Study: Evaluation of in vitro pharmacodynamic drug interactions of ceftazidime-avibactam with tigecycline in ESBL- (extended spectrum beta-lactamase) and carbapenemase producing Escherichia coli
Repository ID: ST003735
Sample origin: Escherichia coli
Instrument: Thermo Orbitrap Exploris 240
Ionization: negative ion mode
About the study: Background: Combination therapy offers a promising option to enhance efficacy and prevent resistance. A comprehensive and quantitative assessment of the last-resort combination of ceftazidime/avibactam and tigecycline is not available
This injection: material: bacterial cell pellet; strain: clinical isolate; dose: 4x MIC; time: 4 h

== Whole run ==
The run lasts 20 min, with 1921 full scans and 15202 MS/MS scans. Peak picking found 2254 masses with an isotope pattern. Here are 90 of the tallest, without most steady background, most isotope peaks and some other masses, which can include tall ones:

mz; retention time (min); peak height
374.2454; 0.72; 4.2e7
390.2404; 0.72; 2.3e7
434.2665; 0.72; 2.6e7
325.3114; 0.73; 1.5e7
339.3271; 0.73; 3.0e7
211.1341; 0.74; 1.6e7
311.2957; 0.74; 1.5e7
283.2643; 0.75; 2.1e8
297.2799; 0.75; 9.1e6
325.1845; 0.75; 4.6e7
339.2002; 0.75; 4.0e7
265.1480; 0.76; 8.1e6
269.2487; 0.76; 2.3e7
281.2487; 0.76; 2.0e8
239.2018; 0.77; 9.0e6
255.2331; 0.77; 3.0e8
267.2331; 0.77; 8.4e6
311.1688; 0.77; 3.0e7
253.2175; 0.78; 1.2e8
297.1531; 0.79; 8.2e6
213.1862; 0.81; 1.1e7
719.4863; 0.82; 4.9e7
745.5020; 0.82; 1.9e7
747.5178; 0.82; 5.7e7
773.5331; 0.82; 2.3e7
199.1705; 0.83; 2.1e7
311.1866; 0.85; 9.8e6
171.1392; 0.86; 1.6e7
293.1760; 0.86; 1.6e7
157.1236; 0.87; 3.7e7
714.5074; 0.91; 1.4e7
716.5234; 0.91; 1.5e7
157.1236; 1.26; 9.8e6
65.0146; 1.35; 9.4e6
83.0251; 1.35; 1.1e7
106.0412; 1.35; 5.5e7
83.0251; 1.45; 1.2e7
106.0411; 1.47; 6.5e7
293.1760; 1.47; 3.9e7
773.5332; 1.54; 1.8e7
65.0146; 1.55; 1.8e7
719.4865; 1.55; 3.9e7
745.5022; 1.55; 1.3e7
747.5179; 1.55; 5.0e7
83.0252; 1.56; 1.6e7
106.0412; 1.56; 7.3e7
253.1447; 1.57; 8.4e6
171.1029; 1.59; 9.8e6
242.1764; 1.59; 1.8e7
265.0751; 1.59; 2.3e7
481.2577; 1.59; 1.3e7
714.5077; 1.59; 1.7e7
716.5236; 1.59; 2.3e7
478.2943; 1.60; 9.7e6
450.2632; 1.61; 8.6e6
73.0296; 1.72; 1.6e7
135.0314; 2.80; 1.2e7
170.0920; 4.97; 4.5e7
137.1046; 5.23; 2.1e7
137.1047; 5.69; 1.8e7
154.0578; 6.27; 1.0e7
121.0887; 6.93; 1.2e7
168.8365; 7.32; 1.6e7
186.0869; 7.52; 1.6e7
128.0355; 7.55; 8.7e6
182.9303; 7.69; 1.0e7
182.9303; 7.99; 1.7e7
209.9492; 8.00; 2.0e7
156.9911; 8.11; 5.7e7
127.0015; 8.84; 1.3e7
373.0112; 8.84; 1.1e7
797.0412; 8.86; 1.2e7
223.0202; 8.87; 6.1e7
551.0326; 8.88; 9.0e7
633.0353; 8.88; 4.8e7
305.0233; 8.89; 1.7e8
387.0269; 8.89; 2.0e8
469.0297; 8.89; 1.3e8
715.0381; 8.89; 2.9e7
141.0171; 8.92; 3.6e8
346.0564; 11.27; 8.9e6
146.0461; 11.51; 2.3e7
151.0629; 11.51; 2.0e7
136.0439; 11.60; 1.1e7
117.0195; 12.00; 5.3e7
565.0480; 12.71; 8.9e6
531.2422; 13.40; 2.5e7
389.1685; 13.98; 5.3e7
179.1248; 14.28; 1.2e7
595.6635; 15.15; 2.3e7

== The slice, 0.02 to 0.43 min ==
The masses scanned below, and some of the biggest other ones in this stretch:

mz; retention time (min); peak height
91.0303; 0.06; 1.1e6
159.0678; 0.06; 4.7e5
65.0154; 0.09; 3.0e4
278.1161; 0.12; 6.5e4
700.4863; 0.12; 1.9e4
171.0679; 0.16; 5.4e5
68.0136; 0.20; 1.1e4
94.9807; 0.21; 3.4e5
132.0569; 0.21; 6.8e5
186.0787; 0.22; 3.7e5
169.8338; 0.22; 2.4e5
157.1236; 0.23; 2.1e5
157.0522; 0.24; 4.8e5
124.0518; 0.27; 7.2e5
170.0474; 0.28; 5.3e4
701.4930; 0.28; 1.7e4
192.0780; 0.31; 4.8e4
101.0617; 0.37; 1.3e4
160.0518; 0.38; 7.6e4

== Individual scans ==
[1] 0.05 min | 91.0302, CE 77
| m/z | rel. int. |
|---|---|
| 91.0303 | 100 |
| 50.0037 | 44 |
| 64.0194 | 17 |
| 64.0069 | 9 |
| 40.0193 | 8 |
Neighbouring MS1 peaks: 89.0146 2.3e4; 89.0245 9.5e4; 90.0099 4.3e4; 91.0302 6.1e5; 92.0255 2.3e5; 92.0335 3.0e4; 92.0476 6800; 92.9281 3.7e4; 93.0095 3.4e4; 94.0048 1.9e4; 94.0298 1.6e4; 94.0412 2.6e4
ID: C5H3N2-; most likely C5H4N2 as [M-H]-. No structure assigned. (p = 0.98).
Fragment ions:
- m/z 50.0037 C3N- loss of C2H3N
- m/z 64.0069 C3N2-•
- m/z 64.0194 C4H2N- loss of HCN
- m/z 91.0303 precursor
Structure candidates for C5H4N2 [M-H]-, most likely first:
- Pyrrole-2-carbonitrile, N#Cc1ccc[nH]1 (0.08)
- 1H-pyrrole-3-carbonitrile, N#Cc1cc[nH]c1 (0.06)
- not listed (0.86)

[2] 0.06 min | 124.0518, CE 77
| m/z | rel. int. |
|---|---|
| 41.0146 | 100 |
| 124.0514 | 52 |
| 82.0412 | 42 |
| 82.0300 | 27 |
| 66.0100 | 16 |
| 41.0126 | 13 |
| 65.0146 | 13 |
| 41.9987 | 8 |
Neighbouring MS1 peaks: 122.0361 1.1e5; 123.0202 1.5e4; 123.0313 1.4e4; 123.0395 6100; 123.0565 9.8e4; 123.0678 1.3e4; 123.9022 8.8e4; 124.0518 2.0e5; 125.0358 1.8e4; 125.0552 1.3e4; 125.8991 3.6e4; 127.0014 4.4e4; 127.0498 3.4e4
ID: The ion is C5H6N3O-. (p = 1.00).
Fragment ions:
- m/z 41.9987 CNO- loss of C4H6N2
- m/z 65.0146 C3HN2- loss of C2H5NO
- m/z 82.0300 C4H4NO- loss of CH2N2
- m/z 82.0412 C3H4N3- loss of C2H2O
- m/z 124.0514 precursor

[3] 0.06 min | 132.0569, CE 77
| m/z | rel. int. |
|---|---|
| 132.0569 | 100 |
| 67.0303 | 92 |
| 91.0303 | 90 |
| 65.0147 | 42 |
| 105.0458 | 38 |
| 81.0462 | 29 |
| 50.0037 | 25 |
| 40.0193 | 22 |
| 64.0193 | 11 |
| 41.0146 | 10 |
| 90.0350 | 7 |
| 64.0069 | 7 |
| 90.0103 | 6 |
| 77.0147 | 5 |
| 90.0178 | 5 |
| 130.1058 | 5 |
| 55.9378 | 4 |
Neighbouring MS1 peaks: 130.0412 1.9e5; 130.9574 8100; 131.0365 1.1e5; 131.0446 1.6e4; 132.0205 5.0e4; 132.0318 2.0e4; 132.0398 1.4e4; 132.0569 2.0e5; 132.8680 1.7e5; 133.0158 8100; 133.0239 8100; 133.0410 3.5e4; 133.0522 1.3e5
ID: The ion is C7H6N3-. (p = 1.00).
Fragment ions:
- m/z 40.0193 C2H2N- loss of C5H4N2
- m/z 50.0037 C3N- loss of C4H6N2
- m/z 64.0193 C4H2N- loss of C3H4N2
- m/z 65.0147 C3HN2- loss of C4H5N
- m/z 67.0303 C3H3N2- loss of C4H3N
- m/z 77.0147 C4HN2- loss of C3H5N
- m/z 90.0103 C4N3- loss of C3H6
- m/z 90.0350 C6H4N- loss of CH2N2
- m/z 91.0303 C5H3N2- loss of C2H3N
- m/z 105.0458 C6H5N2- loss of HCN
- m/z 132.0569 precursor

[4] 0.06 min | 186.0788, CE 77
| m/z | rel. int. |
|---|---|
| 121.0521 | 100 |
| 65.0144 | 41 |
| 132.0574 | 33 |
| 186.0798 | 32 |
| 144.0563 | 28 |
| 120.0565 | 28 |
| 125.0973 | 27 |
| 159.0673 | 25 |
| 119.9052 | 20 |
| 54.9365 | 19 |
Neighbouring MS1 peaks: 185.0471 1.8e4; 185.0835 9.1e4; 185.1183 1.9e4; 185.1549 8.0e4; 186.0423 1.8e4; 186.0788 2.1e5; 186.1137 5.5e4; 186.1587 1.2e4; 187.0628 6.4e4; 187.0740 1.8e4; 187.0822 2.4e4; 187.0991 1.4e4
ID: C9H8N5-; most likely C9H9N5 as [M-H]-. No structure assigned. (p = 0.93).
Fragment ions:
- m/z 65.0144 C3HN2- loss of C6H7N3
- m/z 120.0565 C6H6N3- loss of C3H2N2
- m/z 121.0521 C5H5N4- loss of C4H3N
- m/z 132.0574 C7H6N3- loss of C2H2N2
- m/z 144.0563 C8H6N3- loss of CH2N2
- m/z 159.0673 C8H7N4- loss of HCN
- m/z 186.0798 precursor

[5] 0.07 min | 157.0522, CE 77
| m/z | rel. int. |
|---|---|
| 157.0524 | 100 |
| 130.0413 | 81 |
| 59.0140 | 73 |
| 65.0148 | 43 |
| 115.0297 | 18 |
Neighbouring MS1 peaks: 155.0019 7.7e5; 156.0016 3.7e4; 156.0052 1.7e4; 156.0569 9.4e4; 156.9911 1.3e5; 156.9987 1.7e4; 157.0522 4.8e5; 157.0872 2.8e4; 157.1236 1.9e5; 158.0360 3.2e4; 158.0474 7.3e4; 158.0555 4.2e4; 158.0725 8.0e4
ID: C8H5N4-; most likely C8H6N4 as [M-H]-. No structure assigned. (p = 0.93).
Fragment ions:
- m/z 65.0148 C3HN2- loss of C5H4N2
- m/z 130.0413 C7H4N3- loss of HCN
- m/z 157.0524 precursor
Structure candidates for C8H6N4 [M-H]-, most likely first:
- [3-(cyanoamino)phenyl]cyanamide, N#CNc1cccc(NC#N)c1 (0.03)
- [2-(cyanoamino)phenyl]cyanamide, N#CNc1ccccc1NC#N (0.03)
- quinoxaline-2,3-diimine, N=C1N=c2ccccc2=NC1=N (0.03)
- [4-(cyanoamino)phenyl]cyanamide, N#CNc1ccc(NC#N)cc1 (0.03)
- not listed (0.88)

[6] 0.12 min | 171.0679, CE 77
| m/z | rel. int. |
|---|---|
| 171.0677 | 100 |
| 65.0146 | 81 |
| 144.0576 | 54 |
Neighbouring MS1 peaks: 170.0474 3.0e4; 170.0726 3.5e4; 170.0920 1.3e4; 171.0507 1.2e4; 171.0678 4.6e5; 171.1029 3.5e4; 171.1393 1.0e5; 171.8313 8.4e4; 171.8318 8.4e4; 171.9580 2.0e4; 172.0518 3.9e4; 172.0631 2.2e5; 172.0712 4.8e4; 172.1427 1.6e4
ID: C9H7N4-; most likely C9H8N4 as [M-H]-. No structure assigned. (p = 0.85).
Fragment ions:
- m/z 65.0146 C3HN2- loss of C6H6N2
- m/z 144.0576 C8H6N3- loss of HCN
- m/z 171.0677 precursor

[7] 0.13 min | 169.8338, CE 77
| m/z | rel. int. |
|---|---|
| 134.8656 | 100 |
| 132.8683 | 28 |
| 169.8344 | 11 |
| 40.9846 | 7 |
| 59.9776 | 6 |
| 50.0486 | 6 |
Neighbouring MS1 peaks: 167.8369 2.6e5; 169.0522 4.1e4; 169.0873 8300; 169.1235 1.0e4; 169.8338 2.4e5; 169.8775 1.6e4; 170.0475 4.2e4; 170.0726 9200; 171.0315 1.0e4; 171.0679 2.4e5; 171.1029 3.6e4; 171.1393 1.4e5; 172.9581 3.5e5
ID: Likely inorganic or metal-containing ion. This scan alone may not settle the call. (p = 0.78)

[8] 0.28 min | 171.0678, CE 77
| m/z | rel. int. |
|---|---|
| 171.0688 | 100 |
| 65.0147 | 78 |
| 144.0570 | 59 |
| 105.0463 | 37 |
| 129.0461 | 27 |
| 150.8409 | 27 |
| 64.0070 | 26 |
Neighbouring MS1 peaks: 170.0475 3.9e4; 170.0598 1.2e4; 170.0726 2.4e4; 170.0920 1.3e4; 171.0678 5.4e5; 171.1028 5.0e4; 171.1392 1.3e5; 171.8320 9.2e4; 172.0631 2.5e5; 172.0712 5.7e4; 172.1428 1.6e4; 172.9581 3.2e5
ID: The ion is C9H7N4-. This scan alone may not settle the call. (p = 0.96).
Fragment ions:
- m/z 64.0070 C3N2-•
- m/z 65.0147 C3HN2- loss of C6H6N2
- m/z 105.0463 C6H5N2- loss of C3H2N2
- m/z 129.0461 C8H5N2- loss of CH2N2
- m/z 144.0570 C8H6N3- loss of HCN
- m/z 171.0688 precursor

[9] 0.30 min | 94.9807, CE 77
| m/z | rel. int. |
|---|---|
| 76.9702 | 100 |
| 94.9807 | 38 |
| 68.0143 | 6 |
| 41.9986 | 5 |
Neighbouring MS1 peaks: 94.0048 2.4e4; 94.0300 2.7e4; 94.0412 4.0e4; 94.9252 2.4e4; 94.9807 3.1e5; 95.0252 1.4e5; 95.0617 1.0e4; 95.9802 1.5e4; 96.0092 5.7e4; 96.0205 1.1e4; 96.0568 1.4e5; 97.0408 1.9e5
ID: CH3O3S-; most likely CH4O3S as [M-H]-. No structure assigned. This scan alone may not settle the call. (p = 0.72).
Fragment ions:
- m/z 76.9702 CHO2S- loss of H2O
- m/z 94.9807 precursor
Structure candidates for CH4O3S [M-H]-, most likely first:
- Methanesulfonic acid, CS(=O)(=O)O (0.29)
- C=S(=O)(O)O (0.05)
- hydroxymethanesulfinic acid, O=S(O)CO (0.03)
- not listed (0.63)

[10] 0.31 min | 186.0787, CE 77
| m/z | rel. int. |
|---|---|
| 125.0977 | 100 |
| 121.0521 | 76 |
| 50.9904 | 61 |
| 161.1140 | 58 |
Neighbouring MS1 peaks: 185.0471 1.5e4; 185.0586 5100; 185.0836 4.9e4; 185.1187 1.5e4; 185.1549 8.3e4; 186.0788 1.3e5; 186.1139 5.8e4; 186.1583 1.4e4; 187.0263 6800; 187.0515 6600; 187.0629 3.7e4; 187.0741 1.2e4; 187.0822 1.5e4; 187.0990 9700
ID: The ion is C9H8N5-. This scan alone may not settle the call. Much of the strong signal is not assigned to this ion.

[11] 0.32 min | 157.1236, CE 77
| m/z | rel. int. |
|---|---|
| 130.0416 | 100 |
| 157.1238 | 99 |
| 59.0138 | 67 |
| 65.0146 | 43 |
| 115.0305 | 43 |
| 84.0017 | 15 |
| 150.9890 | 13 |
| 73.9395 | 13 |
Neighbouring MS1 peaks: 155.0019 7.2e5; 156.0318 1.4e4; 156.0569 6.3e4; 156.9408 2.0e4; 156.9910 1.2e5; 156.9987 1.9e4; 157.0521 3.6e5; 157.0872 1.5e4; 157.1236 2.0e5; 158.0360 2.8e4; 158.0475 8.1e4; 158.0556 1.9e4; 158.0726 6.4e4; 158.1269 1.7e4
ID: C9H17O2-; most likely C9H18O2 as [M-H]-. No structure assigned. The spectrum may be mixed.

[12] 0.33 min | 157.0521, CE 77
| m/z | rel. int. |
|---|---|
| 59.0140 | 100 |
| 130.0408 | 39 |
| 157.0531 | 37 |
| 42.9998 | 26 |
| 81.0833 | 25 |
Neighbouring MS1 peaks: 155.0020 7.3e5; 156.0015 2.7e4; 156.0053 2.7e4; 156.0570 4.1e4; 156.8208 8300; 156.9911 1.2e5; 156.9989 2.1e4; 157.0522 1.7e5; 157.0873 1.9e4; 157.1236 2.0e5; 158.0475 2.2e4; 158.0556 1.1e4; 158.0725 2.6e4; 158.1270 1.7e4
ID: The ion is C8H5N4-. This scan alone may not settle the call. The spectrum may be mixed.

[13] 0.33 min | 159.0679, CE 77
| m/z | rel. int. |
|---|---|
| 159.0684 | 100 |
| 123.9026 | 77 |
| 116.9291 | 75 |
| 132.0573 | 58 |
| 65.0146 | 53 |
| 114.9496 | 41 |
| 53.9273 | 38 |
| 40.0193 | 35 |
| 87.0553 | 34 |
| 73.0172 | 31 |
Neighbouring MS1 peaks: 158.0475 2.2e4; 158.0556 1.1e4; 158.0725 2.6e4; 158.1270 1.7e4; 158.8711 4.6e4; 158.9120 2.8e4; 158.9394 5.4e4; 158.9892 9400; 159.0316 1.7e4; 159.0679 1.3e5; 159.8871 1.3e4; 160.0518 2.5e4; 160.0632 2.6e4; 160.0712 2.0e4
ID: Ion formula probably C8H7N4-. Much of the strong signal is not assigned to this ion. The spectrum may be mixed.

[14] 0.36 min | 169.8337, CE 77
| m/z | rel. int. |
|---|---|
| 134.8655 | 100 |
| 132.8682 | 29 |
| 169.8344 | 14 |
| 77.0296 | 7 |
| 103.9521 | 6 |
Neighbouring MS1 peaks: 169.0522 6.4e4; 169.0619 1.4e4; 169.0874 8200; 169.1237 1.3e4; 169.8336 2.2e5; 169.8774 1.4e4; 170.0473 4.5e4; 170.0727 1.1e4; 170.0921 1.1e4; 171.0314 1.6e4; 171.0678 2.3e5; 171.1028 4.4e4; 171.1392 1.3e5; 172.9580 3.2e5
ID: Likely inorganic or metal-containing ion. This scan alone may not settle the call. (p = 0.78)

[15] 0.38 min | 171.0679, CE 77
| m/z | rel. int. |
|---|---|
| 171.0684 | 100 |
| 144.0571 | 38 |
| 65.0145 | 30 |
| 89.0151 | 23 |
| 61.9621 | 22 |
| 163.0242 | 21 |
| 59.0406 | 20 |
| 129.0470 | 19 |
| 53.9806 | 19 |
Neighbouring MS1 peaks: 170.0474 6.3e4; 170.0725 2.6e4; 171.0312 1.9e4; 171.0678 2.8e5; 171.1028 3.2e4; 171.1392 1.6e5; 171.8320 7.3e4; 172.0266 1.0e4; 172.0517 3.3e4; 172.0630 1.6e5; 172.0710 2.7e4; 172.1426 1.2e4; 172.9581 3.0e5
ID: The ion is C9H7N4-. This scan alone may not settle the call.

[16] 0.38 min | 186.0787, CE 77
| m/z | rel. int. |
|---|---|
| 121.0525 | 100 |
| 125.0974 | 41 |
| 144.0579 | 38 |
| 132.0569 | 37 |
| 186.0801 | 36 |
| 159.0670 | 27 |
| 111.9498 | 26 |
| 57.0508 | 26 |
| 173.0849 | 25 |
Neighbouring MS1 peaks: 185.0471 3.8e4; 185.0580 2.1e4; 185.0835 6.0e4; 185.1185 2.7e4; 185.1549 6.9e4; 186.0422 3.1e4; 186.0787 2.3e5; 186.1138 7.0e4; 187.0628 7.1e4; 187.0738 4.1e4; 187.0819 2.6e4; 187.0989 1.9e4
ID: C9H8N5-; most likely C9H9N5 as [M-H]-. No structure assigned. This scan alone may not settle the call. (p = 0.78).
Fragment ions:
- m/z 121.0525 C5H5N4- loss of C4H3N
- m/z 132.0569 C7H6N3- loss of C2H2N2
- m/z 159.0670 C8H7N4- loss of HCN
- m/z 186.0801 precursor

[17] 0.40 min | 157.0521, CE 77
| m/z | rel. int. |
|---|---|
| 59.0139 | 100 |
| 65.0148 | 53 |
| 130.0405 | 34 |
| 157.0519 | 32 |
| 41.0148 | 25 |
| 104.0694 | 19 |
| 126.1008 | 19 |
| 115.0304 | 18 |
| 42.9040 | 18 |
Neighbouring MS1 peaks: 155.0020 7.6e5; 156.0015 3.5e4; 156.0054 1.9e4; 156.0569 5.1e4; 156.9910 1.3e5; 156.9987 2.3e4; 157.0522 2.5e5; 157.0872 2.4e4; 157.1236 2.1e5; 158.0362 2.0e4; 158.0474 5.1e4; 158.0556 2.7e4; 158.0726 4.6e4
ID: C8H5N4-; most likely C8H6N4 as [M-H]-. No structure assigned. The spectrum may be mixed.

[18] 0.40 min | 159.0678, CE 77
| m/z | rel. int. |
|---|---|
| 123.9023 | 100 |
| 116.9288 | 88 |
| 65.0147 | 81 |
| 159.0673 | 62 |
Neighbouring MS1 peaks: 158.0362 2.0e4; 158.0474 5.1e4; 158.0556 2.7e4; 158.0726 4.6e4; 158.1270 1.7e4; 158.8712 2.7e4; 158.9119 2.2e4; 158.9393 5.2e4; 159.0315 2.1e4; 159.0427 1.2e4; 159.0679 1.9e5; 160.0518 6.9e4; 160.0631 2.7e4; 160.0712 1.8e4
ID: Ion formula probably C8H7N4-. This scan alone may not settle the call. Much of the strong signal is not assigned to this ion.

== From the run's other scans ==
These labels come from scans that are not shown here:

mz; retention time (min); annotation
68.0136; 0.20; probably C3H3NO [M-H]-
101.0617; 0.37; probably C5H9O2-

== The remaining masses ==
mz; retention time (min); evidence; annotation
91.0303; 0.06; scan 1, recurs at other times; probably C5H4N2 [M-H]- (perhaps background, or a peak's tail)
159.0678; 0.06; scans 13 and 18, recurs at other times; tentatively C8H7N4- (the spectrum may be mixed) (perhaps background, or a peak's tail)
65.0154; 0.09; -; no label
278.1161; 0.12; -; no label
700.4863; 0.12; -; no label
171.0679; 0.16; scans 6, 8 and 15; probably C9H8N4 [M-H]-
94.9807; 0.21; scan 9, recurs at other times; probably CH4O3S [M-H]- (perhaps background, or a peak's tail)
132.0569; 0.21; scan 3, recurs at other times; C7H6N3- (perhaps background, or a peak's tail)
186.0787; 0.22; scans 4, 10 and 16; probably C9H9N5 [M-H]-
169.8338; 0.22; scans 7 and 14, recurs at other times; probably an inorganic or metal-containing ion (perhaps background, or a peak's tail)
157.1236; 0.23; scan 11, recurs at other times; probably C9H18O2 [M-H]- (the spectrum may be mixed) (perhaps background, or a peak's tail)
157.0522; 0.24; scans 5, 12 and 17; probably C8H6N4 [M-H]-
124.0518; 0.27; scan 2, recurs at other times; C5H6N3O- (perhaps background, or a peak's tail)
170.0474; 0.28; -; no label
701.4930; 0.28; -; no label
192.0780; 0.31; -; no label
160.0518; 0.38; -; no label